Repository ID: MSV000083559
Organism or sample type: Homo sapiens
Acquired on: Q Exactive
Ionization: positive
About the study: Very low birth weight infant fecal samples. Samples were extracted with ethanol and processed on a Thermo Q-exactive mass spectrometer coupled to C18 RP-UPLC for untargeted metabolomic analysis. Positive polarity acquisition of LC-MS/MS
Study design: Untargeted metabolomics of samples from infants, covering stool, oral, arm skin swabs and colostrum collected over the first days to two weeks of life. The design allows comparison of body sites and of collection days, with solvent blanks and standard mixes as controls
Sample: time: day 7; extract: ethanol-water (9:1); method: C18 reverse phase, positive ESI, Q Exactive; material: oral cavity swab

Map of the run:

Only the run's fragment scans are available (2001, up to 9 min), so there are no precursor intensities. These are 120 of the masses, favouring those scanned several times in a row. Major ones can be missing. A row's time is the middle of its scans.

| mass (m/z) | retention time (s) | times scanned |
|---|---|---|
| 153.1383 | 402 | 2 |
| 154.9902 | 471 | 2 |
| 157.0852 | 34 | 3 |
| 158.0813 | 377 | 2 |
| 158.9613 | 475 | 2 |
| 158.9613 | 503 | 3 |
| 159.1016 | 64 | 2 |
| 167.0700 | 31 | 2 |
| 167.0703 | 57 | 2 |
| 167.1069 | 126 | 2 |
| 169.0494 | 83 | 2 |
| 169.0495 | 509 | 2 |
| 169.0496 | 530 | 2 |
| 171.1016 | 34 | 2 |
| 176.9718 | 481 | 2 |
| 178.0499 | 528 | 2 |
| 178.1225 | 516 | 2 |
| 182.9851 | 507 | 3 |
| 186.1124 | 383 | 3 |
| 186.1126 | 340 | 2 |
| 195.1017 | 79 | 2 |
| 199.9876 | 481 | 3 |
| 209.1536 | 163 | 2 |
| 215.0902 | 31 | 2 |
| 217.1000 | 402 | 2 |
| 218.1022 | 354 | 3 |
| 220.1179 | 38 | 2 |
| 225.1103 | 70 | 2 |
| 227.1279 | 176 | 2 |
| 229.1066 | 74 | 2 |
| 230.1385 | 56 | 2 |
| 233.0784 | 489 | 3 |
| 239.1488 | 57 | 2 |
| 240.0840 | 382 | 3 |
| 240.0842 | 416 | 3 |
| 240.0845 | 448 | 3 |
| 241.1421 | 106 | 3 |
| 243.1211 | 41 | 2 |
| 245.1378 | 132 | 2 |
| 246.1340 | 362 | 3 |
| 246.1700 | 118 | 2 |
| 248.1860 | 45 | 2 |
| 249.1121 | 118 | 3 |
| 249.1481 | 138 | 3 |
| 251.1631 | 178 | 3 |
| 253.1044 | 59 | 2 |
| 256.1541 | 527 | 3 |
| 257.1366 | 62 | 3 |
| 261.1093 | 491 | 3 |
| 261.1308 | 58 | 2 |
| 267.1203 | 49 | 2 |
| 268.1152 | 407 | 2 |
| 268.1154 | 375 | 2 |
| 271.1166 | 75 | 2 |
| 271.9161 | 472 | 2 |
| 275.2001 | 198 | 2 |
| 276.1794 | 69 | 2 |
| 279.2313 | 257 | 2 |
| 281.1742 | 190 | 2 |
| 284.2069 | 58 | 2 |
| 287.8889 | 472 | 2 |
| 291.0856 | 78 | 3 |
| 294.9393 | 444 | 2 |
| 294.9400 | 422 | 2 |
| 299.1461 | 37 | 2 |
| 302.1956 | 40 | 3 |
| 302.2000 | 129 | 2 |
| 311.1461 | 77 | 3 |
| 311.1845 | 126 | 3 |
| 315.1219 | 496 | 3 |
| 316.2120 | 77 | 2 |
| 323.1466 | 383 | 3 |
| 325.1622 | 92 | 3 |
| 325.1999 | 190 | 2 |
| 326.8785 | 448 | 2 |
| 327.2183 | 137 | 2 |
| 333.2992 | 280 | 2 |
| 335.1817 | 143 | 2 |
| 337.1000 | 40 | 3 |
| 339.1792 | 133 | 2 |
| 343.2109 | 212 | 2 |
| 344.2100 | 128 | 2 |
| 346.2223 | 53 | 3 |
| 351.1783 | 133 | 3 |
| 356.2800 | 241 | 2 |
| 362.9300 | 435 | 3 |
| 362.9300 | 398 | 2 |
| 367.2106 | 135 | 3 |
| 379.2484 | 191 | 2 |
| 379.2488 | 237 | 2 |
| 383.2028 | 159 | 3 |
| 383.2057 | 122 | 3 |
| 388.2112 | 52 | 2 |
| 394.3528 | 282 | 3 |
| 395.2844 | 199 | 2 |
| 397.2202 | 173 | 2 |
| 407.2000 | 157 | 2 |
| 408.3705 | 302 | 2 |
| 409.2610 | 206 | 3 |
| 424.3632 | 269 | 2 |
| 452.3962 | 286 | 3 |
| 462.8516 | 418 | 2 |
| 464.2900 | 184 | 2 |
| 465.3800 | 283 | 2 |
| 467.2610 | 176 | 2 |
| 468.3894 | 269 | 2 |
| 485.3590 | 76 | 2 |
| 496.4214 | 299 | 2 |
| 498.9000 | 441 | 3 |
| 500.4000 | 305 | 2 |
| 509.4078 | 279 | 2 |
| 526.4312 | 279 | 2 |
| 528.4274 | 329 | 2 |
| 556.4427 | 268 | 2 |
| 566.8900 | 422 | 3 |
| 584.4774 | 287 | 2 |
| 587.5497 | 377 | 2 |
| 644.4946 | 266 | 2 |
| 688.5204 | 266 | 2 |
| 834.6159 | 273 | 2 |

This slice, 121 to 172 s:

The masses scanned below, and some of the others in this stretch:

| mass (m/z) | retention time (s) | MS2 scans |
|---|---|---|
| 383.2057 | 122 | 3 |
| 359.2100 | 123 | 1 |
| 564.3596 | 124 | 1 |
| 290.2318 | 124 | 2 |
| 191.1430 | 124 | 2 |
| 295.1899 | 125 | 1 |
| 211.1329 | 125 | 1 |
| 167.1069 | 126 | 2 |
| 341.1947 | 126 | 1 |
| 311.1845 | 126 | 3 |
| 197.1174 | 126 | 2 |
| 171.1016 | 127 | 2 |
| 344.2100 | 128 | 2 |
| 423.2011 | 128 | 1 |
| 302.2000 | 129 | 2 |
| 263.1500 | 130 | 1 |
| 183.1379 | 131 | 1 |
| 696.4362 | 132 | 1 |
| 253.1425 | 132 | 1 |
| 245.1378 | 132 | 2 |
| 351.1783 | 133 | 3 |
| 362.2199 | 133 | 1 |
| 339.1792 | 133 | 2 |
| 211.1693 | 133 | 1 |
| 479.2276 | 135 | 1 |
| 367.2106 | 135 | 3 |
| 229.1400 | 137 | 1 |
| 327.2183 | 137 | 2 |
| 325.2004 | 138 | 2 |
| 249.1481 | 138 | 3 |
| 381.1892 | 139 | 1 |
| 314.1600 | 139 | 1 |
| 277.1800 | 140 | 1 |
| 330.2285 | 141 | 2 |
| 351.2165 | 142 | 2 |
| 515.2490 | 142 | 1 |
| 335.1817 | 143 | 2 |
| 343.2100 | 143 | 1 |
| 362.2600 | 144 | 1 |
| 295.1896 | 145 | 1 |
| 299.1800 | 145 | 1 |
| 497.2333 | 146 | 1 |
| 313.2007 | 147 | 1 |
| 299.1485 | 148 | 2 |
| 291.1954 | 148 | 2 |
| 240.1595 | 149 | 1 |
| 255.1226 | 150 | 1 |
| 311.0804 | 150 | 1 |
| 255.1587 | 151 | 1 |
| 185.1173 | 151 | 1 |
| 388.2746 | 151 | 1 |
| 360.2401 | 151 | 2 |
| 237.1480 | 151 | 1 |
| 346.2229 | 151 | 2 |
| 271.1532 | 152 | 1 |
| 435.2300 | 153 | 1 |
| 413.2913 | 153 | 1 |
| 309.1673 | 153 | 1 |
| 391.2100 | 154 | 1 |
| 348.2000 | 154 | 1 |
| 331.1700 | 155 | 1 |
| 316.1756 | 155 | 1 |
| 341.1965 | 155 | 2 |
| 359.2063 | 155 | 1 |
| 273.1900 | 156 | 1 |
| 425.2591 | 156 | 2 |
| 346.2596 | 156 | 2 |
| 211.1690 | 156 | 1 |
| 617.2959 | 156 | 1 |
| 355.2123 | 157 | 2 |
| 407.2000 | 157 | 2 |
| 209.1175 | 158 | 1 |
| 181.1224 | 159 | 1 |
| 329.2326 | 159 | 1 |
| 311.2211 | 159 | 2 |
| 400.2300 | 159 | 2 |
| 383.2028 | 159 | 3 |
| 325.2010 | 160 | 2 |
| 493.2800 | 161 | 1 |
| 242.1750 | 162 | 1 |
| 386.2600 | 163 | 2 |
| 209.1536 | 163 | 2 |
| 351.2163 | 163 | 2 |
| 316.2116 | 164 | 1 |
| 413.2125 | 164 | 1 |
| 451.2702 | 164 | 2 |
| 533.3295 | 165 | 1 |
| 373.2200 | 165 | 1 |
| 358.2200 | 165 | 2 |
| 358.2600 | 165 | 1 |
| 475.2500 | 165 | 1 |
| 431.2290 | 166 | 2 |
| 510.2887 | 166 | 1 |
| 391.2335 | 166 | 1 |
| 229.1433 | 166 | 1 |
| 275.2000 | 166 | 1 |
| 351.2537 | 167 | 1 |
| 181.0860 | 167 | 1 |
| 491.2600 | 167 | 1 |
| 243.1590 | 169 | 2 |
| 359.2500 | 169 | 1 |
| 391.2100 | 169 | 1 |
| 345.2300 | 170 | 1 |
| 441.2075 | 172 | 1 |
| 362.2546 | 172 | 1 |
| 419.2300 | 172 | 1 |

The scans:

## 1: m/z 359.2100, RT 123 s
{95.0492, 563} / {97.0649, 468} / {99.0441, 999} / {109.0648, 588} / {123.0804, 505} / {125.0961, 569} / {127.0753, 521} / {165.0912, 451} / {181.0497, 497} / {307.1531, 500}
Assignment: Formula: undetermined. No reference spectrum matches.

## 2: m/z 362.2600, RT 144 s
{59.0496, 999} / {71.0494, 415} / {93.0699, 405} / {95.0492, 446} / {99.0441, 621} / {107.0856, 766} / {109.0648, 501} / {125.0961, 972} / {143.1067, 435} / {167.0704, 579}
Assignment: Low-mass fragments fit 107.0856 C8H11+, 93.0699 C7H9+, 59.0496 C3H7O+. Formula: undetermined. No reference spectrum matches.

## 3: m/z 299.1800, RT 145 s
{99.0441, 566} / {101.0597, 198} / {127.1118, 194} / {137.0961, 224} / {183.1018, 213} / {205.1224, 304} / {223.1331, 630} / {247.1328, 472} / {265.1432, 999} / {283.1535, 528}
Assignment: Formula: undetermined. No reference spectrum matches.

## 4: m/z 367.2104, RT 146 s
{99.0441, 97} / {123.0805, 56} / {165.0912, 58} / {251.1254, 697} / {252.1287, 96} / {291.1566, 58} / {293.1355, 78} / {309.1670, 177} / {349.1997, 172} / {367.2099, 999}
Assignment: Reads as magnesium adduct ion (MgC16H36O5Cl+).

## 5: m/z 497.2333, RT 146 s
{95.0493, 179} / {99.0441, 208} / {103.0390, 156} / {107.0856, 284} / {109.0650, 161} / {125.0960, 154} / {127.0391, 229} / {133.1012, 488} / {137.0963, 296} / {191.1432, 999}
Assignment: Low-mass fragments fit 107.0856 C8H11+, 103.0390 C4H7O3+. Ranked ion formulas (unconfirmed): C20H37N2O12+ 0.21. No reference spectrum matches.

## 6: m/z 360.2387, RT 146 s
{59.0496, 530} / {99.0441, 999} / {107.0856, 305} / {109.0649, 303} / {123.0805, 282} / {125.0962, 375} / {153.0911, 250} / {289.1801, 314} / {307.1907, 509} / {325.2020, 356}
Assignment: Likely formula C18H30O6 ([M+NH4]+, ion C18H34NO6+).
Peak formulas, by exact mass:
59.0496 C3H7O+
99.0441 C5H7O2+
107.0856 C8H11+
109.0649 C7H9O+
153.0911 C9H13O2+
289.1801 C18H25O3+
307.1907 C18H27O4+ loss of 2 H2O + NH3
325.2020 C18H29O5+ loss of H2O + NH3

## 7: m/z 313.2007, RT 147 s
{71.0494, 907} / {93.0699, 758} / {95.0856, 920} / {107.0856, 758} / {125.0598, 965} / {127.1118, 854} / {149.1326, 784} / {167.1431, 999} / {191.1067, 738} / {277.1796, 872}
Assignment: Likely formula C17H28O5 ([M+H]+, ion C17H29O5+).
Peak formulas, by exact mass:
71.0494 C4H7O+
93.0699 C7H9+
95.0856 C7H11+
107.0856 C8H11+
125.0598 C7H9O2+
127.1118 C8H15O+
149.1326 C11H17+
167.1431 C11H19O+
277.1796 C17H25O3+ loss of 2 H2O

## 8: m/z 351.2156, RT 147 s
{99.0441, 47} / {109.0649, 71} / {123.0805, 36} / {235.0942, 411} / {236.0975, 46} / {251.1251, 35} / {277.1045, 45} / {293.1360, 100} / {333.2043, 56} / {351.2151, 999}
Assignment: Tentative composition C18H32NaO5+.
Peak formulas, by exact mass:
99.0441 C5H7O2+
109.0649 C7H9O+
235.0942 C11H16NaO4+
251.1251 C12H20NaO4+
293.1360 C14H22NaO5+ loss of C4H10
333.2043 C18H30NaO4+ loss of H2O
351.2151 precursor

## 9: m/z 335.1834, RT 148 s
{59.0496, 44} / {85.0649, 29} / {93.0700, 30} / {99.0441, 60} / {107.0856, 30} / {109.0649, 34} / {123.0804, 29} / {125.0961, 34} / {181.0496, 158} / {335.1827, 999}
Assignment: Elutes with scan 7, and together they fit one molecule, C17H28O5, as [M+H]+ there and [M+Na]+ here. So this ion is probably C17H28NaO5+.
Peak formulas, by exact mass:
59.0496 C3H7O+
85.0649 C5H9O+
93.0700 C7H9+
99.0441 C5H7O2+
107.0856 C8H11+
109.0649 C7H9O+
181.0496 C9H9O4+
335.1827 precursor

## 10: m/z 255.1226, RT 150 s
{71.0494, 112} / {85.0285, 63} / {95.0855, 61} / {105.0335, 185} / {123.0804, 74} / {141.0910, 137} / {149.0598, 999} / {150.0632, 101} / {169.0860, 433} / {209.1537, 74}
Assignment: Tentatively 2-[2-(2-hydroxyethoxy)ethoxy]ethyl benzoate, O=C(OCCOCCOCCO)c1ccccc1 (C13H18O5, [M+H]+). Likely class: Benzene and substituted derivatives.
Chance of each structure for C13H18O5 [M+H]+:
2-[2-(2-hydroxyethoxy)ethoxy]ethyl benzoate, O=C(OCCOCCOCCO)c1ccccc1 0.60
other 0.40
Peak formulas, by exact mass:
71.0494 C4H7O+
85.0285 C4H5O2+
95.0855 C7H11+
105.0335 C7H5O+
141.0910 C8H13O2+
149.0598 C9H9O2+
169.0860 C9H13O3+ loss of C4H6O2

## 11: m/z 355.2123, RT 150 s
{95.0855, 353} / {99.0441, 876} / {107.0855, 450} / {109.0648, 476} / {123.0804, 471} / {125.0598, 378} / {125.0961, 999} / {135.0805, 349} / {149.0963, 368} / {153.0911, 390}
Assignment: Tentative composition C19H31O6+. A better scan would help confirm this.
Peak formulas, by exact mass:
95.0855 C7H11+
99.0441 C5H7O2+
107.0855 C8H11+
109.0648 C7H9O+
125.0598 C7H9O2+
153.0911 C9H13O2+

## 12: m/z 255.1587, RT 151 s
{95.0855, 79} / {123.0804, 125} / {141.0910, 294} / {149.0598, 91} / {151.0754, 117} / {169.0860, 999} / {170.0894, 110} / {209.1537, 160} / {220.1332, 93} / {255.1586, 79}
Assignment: Likely formula C14H22O4 ([M+H]+, ion C14H23O4+).
Peak formulas, by exact mass:
95.0855 C7H11+
141.0910 C8H13O2+
151.0754 C9H11O2+
169.0860 C9H13O3+ loss of C5H10O
209.1537 C13H21O2+ loss of CH2O2
255.1586 precursor

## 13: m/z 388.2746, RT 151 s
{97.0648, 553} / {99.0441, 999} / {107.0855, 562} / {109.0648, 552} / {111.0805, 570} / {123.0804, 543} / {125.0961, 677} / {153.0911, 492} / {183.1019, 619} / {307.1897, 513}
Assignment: Low-mass fragments fit 107.0855 C8H11+. Formula: undetermined. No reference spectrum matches.

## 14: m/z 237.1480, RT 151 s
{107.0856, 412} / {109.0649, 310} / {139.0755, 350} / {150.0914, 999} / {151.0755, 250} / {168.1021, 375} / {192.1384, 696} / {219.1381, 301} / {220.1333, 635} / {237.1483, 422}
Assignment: Comes out with scan 12, and together they fit one molecule, C14H22O4, as [M+H]+ there and [M+H-H2O]+ here. The ion is then C14H21O3+.
Peak formulas, by exact mass:
107.0856 C8H11+
109.0649 C7H9O+
139.0755 C8H11O2+ loss of C6H10O
151.0755 C9H11O2+ loss of C5H10O
219.1381 C14H19O2+ loss of H2O
237.1483 precursor

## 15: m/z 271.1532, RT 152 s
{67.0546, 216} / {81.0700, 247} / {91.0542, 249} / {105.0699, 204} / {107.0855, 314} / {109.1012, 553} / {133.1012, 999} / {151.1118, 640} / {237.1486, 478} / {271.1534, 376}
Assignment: Tentative composition C14H23O5+. A better scan would help confirm this.
Peak formulas, by exact mass:
67.0546 C5H7+
81.0700 C6H9+
91.0542 C7H7+
105.0699 C8H9+
107.0855 C8H11+
109.1012 C8H13+
151.1118 C10H15O+
271.1534 precursor

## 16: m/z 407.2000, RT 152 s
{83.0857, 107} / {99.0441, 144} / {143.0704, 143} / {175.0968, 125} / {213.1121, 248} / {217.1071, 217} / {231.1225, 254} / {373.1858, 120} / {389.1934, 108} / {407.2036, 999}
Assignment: Low-mass fragments fit 83.0857 C6H11+. Ranked ion formulas (unconfirmed): C17H31N2O9+ 0.19. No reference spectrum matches.

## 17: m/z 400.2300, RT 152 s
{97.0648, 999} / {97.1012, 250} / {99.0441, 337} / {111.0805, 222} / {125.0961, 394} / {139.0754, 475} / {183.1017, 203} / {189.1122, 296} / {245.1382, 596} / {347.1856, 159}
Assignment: Low-mass fragments fit 97.1012 C7H13+. Ranked ion formulas (unconfirmed): C20H34NO7+ 0.24. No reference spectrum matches.

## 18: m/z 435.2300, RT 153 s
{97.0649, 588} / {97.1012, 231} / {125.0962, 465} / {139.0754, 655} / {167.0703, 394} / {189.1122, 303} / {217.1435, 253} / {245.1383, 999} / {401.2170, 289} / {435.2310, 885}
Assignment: Low-mass fragments fit 97.1012 C7H13+. Formula: undetermined. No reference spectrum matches.

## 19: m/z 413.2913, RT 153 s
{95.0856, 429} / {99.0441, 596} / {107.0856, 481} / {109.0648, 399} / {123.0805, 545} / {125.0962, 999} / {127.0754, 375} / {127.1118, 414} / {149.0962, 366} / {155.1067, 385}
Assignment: Low-mass fragments fit 107.0856 C8H11+, 95.0856 C7H11+. Ranked ion formulas (unconfirmed): C23H41O6+ 0.37. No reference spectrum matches.

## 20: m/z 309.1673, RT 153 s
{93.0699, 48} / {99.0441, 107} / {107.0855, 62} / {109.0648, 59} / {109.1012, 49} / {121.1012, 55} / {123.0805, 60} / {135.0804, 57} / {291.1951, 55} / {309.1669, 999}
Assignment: Low-mass fragments fit 109.1012 C8H13+, 107.0855 C8H11+, 93.0699 C7H9+. Ranked ion formulas (unconfirmed): C12H25N2O7+ 0.10. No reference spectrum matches.

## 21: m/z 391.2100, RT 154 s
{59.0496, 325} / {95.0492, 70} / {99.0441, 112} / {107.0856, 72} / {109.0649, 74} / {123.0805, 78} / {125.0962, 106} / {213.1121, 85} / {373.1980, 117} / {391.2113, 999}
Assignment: Tentative composition C22H31O6+. A better scan would help confirm this.
Peak formulas, by exact mass:
59.0496 C3H7O+
95.0492 C6H7O+
99.0441 C5H7O2+
107.0856 C8H11+
109.0649 C7H9O+
213.1121 C11H17O4+
391.2113 precursor

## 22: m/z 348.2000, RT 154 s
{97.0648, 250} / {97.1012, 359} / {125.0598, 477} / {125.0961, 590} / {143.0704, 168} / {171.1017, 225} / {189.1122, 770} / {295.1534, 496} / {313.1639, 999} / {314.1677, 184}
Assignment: Tentative composition C16H30NO7+.
Peak formulas, by exact mass:
97.0648 C6H9O+
97.1012 C7H13+
125.0598 C7H9O2+
143.0704 C7H11O3+
171.1017 C9H15O3+
189.1122 C9H17O4+
295.1534 C16H23O5+ loss of 2 H2O + NH3
313.1639 C16H25O6+ loss of H2O + NH3

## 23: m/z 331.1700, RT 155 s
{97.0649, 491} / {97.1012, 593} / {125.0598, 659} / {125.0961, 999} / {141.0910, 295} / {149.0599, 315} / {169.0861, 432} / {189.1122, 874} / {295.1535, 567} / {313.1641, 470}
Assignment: Low-mass fragments fit 97.1012 C7H13+. Formula: undetermined. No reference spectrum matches.

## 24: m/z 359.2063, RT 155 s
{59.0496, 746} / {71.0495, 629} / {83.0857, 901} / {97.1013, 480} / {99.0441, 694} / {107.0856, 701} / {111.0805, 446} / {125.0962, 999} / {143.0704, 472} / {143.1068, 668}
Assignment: Likely formula C18H30O7 ([M+H]+, ion C18H31O7+).
Peak formulas, by exact mass:
59.0496 C3H7O+
71.0495 C4H7O+
83.0857 C6H11+
97.1013 C7H13+
99.0441 C5H7O2+
107.0856 C8H11+
111.0805 C7H11O+
143.0704 C7H11O3+
143.1068 C8H15O2+

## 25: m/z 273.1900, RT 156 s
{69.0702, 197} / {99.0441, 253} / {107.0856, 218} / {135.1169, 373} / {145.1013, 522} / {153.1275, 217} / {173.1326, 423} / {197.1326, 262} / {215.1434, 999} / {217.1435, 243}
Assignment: Low-mass fragments fit 69.0702 C5H9+. Formula: undetermined. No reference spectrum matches.

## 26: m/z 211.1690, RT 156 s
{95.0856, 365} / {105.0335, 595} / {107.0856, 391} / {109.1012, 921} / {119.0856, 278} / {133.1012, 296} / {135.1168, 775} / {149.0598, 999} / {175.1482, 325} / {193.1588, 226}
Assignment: Likely formula C13H22O2 ([M+H]+, ion C13H23O2+).
Peak formulas, by exact mass:
95.0856 C7H11+
107.0856 C8H11+
109.1012 C8H13+
135.1168 C10H15+ loss of C3H8O2
175.1482 C13H19+ loss of 2 H2O
193.1588 C13H21O+ loss of H2O

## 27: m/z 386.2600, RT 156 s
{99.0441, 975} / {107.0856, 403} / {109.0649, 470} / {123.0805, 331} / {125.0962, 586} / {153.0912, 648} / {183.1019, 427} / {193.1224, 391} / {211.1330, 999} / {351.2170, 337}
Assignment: Low-mass fragments fit 107.0856 C8H11+. Formula: undetermined. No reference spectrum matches.

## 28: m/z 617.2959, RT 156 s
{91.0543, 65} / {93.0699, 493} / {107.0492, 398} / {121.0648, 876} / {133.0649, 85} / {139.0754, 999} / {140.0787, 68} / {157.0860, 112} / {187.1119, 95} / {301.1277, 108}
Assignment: Tentative composition C33H45O11+.
Peak formulas, by exact mass:
91.0543 C7H7+
93.0699 C7H9+
107.0492 C7H7O+
121.0648 C8H9O+
133.0649 C9H9O+
139.0754 C8H11O2+
157.0860 C8H13O3+
187.1119 C13H15O+
301.1277 C14H21O7+

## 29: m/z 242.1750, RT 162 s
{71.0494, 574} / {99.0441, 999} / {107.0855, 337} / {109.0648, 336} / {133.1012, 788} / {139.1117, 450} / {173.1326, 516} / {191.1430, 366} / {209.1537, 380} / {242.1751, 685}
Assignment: Likely formula C13H23NO3 ([M+H]+, ion C13H24NO3+).
Peak formulas, by exact mass:
71.0494 C4H7O+
99.0441 C5H7O2+
107.0855 C8H11+
109.0648 C7H9O+
139.1117 C9H15O+
242.1751 precursor

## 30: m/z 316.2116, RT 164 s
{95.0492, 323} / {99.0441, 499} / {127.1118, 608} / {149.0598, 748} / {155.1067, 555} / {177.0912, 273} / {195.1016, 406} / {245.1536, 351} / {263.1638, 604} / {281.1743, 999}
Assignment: Tentative composition C16H30NO5+.
Peak formulas, by exact mass:
95.0492 C6H7O+
99.0441 C5H7O2+
127.1118 C8H15O+
149.0598 C9H9O2+
155.1067 C9H15O2+
245.1536 C16H21O2+
263.1638 C16H23O3+ loss of 2 H2O + NH3
281.1743 C16H25O4+ loss of H2O + NH3

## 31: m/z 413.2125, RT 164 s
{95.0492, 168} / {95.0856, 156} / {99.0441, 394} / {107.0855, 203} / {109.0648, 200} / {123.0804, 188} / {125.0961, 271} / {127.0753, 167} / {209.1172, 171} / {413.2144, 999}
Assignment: Tentative composition C19H34NaO8+. This ion alone may not settle the call.
Peak formulas, by exact mass:
95.0492 C6H7O+
95.0856 C7H11+
99.0441 C5H7O2+
107.0855 C8H11+
109.0648 C7H9O+
127.0753 C7H11O2+
209.1172 C12H17O3+
413.2144 precursor

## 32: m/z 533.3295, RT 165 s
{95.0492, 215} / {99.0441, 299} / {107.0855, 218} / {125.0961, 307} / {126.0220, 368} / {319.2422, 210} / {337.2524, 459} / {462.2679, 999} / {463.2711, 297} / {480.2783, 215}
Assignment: Low-mass fragments fit 107.0855 C8H11+. Formula: undetermined. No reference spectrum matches.

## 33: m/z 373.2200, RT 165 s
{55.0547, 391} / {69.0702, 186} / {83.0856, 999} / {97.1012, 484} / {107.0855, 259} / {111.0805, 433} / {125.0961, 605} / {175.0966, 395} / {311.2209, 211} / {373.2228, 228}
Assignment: Likely formula C19H32O7 ([M+H]+, ion C19H33O7+).
Peak formulas, by exact mass:
55.0547 C4H7+
69.0702 C5H9+
83.0856 C6H11+
97.1012 C7H13+
107.0855 C8H11+
111.0805 C7H11O+
175.0966 C8H15O4+
311.2209 C18H31O4+ loss of CH2O3
373.2228 precursor

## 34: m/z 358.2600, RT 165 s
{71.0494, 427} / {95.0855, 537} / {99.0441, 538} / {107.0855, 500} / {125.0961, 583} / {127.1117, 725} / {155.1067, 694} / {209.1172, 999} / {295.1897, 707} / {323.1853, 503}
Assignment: Tentative composition C19H36NO5+.
Peak formulas, by exact mass:
71.0494 C4H7O+
95.0855 C7H11+
99.0441 C5H7O2+
107.0855 C8H11+
127.1117 C8H15O+
155.1067 C9H15O2+
295.1897 C17H27O4+

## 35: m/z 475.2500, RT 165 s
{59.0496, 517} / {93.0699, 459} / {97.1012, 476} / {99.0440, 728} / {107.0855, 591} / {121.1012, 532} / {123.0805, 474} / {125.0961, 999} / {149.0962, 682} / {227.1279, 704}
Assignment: Low-mass fragments fit 107.0855 C8H11+, 97.1012 C7H13+, 93.0699 C7H9+, 59.0496 C3H7O+. Ranked ion formulas (unconfirmed): C30H35O5+ 0.10. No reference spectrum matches.

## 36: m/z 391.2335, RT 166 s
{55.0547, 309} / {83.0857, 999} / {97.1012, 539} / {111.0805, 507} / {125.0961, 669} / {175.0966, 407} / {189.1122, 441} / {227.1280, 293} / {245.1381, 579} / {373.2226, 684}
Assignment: Tentative composition C19H35O8+.
Peak formulas, by exact mass:
55.0547 C4H7+
83.0857 C6H11+
97.1012 C7H13+
111.0805 C7H11O+
175.0966 C8H15O4+
189.1122 C9H17O4+
227.1280 C12H19O4+
245.1381 C12H21O5+
373.2226 C19H33O7+ loss of H2O

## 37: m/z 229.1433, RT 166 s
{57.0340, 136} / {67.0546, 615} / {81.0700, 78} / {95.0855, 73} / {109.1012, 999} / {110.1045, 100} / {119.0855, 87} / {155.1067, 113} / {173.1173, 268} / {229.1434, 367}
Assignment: Likely formula C12H20O4 ([M+H]+, ion C12H21O4+).
Peak formulas, by exact mass:
57.0340 C3H5O+
67.0546 C5H7+
81.0700 C6H9+
95.0855 C7H11+
109.1012 C8H13+
119.0855 C9H11+
155.1067 C9H15O2+ loss of C3H6O2
173.1173 C9H17O3+ loss of C3H4O
229.1434 precursor

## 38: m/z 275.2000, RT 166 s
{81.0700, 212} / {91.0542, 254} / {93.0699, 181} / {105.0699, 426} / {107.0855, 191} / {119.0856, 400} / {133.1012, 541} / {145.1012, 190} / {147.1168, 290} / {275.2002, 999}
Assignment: The ion is C18H27O2+. Likely class: Fatty Acyls.
Peak formulas, by exact mass:
81.0700 C6H9+
91.0542 C7H7+
93.0699 C7H9+
105.0699 C8H9+
107.0855 C8H11+
119.0856 C9H11+
145.1012 C11H13+
147.1168 C11H15+
275.2002 precursor

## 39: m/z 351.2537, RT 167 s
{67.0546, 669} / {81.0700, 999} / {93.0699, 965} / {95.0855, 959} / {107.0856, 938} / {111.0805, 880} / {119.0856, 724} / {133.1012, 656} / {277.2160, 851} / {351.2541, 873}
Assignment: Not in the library, but it fragments like FA 18:3;O offset by +56.0262 = +C3H4O. Ion C21H35O4+, neutral C21H34O4. The formula is firmer than the structure.
Peak formulas, by exact mass:
67.0546 C5H7+
81.0700 C6H9+
93.0699 C7H9+
95.0855 C7H11+
107.0856 C8H11+
111.0805 C7H11O+
119.0856 C9H11+
277.2160 C18H29O2+ loss of C3H6O2
351.2541 precursor

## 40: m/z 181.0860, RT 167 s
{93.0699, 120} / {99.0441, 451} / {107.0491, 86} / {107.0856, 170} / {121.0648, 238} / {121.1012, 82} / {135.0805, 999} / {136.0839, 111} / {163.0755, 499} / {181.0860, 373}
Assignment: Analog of Phloroglucinol (Oc1cc(O)cc(O)c1); mass difference +54.0470, +C4H6. That gives C10H12O3 ([M+H]+). Treat the relationship as a lead only.
Peak formulas, by exact mass:
99.0441 C5H7O2+ loss of C5H6O
107.0856 C8H11+ loss of C2H2O3
121.0648 C8H9O+ loss of C2H4O2
163.0755 C10H11O2+ loss of H2O
181.0860 precursor

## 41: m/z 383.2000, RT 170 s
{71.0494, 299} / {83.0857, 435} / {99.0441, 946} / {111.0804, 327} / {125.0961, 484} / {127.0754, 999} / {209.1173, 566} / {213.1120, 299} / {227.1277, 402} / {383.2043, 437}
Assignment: Low-mass fragments fit 83.0857 C6H11+. Ranked ion formulas (unconfirmed): C19H31N2O4S+ 0.22. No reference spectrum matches.

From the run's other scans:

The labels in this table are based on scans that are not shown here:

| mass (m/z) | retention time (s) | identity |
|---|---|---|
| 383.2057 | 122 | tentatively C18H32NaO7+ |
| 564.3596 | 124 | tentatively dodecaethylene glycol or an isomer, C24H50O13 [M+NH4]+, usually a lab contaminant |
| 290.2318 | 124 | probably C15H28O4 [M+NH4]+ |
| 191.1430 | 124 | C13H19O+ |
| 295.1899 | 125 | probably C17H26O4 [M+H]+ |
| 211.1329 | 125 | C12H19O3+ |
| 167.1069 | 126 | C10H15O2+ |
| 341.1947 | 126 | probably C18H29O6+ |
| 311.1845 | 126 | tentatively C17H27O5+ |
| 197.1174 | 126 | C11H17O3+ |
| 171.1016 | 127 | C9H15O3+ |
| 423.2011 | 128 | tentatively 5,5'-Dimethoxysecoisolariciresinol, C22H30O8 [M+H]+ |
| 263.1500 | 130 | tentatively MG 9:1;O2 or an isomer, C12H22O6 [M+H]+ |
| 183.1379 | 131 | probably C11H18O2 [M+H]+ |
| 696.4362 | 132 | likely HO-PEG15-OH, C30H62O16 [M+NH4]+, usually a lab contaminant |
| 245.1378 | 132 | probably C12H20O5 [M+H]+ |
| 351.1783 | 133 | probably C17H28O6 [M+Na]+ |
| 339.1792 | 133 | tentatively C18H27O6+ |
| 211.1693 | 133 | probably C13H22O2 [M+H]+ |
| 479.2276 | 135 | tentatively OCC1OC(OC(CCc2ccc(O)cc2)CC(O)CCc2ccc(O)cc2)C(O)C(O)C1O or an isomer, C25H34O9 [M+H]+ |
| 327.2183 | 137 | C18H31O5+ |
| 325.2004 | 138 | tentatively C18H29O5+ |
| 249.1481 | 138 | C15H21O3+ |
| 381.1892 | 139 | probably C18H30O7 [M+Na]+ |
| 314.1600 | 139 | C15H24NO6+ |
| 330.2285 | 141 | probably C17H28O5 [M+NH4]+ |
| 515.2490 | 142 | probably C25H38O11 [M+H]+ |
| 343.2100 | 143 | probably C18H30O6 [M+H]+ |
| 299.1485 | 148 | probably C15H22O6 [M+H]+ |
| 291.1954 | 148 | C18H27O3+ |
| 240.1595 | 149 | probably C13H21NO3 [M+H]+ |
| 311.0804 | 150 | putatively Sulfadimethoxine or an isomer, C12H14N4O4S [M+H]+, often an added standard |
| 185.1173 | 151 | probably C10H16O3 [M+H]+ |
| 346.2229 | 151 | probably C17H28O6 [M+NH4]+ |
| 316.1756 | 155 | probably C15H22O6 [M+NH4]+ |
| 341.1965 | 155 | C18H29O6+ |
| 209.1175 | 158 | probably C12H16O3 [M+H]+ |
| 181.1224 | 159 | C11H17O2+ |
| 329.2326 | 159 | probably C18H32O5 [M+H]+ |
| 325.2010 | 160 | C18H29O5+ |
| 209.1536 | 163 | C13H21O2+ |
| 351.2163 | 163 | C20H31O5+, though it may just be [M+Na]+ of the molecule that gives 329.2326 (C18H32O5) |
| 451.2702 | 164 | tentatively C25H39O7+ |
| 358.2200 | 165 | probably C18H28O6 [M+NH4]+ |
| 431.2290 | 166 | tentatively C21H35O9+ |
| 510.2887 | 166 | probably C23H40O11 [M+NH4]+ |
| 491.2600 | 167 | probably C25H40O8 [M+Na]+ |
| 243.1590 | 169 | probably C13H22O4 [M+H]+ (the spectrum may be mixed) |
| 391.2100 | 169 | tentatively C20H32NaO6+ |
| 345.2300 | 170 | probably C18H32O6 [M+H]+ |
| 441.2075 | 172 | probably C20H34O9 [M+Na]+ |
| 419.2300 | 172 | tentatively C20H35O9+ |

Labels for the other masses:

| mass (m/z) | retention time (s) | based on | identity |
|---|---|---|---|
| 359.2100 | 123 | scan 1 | unknown |
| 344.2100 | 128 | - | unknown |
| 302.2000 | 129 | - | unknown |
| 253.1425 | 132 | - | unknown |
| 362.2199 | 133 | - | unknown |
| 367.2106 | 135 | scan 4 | probably a magnesium adduct ion |
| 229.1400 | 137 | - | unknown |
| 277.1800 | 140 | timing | probably [M+H-2H2O]+ of the molecule that gives 330.2285 (C17H28O5) |
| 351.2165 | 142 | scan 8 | tentatively C18H32NaO5+ |
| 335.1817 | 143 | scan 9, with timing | probably [M+Na]+ of the molecule that gives 313.2007 (C17H28O5) |
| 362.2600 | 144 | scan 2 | unknown |
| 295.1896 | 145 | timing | probably [M+H-H2O]+ of the molecule that gives 313.2007 (C17H28O5) |
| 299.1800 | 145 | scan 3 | unknown |
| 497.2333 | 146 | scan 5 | unknown |
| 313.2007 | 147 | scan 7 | probably C17H28O5 [M+H]+ |
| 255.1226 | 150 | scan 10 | tentatively 2-[2-(2-hydroxyethoxy)ethoxy]ethyl benzoate, C13H18O5 [M+H]+, usually a lab contaminant |
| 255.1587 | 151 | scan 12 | probably C14H22O4 [M+H]+ |
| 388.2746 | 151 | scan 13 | unknown |
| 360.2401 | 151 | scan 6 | probably C18H30O6 [M+NH4]+ |
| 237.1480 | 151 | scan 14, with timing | probably [M+H-H2O]+ of the molecule that gives 255.1587 (C14H22O4) |
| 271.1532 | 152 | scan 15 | tentatively C14H23O5+ |
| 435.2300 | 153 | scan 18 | unknown |
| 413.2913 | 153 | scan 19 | unknown |
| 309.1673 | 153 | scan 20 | unknown |
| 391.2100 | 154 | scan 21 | tentatively C22H31O6+ |
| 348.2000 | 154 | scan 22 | tentatively C16H30NO7+ |
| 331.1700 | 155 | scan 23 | unknown |
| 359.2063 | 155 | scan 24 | probably C18H30O7 [M+H]+ |
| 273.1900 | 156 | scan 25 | unknown |
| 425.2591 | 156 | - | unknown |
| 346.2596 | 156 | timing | probably [M+NH4]+ of the molecule that gives 329.2326 (C18H32O5) |
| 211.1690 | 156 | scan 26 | probably C13H22O2 [M+H]+ |
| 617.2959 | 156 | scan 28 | tentatively C33H45O11+ |
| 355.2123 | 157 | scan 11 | tentatively C19H31O6+ |
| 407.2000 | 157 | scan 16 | unknown |
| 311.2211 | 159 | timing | probably [M+H-H2O]+ of the molecule that gives 329.2326 (C18H32O5) |
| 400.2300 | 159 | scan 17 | unknown |
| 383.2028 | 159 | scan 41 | unknown |
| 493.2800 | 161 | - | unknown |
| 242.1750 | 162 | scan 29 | probably C13H23NO3 [M+H]+ |
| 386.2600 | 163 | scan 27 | unknown |
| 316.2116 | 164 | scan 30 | tentatively C16H30NO5+ |
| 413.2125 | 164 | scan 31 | tentatively C19H34NaO8+ |
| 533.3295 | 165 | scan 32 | unknown |
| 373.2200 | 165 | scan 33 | probably C19H32O7 [M+H]+ |
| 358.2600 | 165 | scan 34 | tentatively C19H36NO5+ |
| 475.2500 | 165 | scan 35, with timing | probably [M+H-H2O]+ of the molecule that gives 510.2887 (C23H40O11) |
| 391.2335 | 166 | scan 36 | tentatively C19H35O8+ |
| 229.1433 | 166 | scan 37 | probably C12H20O4 [M+H]+ |
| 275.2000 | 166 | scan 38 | C18H27O2+ |
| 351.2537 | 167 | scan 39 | C21H35O4+ |
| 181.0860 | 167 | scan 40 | probably C10H12O3 [M+H]+ |
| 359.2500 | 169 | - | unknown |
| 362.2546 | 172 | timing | probably [M+NH4]+ of the molecule that gives 345.2300 (C18H32O6) |

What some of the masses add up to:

- At 141 s, 2 masses probably come from one molecule, C17H28O5: 330.2285 [M+NH4]+ and 277.1800 [M+H-2H2O]+.
- At 147 s, 3 masses probably come from one molecule, C17H28O5: 313.2007 [M+H]+, 335.1817 [M+Na]+ and 295.1896 [M+H-H2O]+.
- At 151 s, 2 masses probably come from one molecule, C14H22O4: 255.1587 [M+H]+ and 237.1480 [M+H-H2O]+.
- At 159 s, 3 masses probably come from one molecule, C18H32O5: 329.2326 [M+H]+, 346.2596 [M+NH4]+ and 311.2211 [M+H-H2O]+.
- At 166 s, 2 masses probably come from one molecule, C23H40O11: 510.2887 [M+NH4]+ and 475.2500 [M+H-H2O]+.
- At 170 s, 2 masses probably come from one molecule, C18H32O6: 345.2300 [M+H]+ and 362.2546 [M+NH4]+.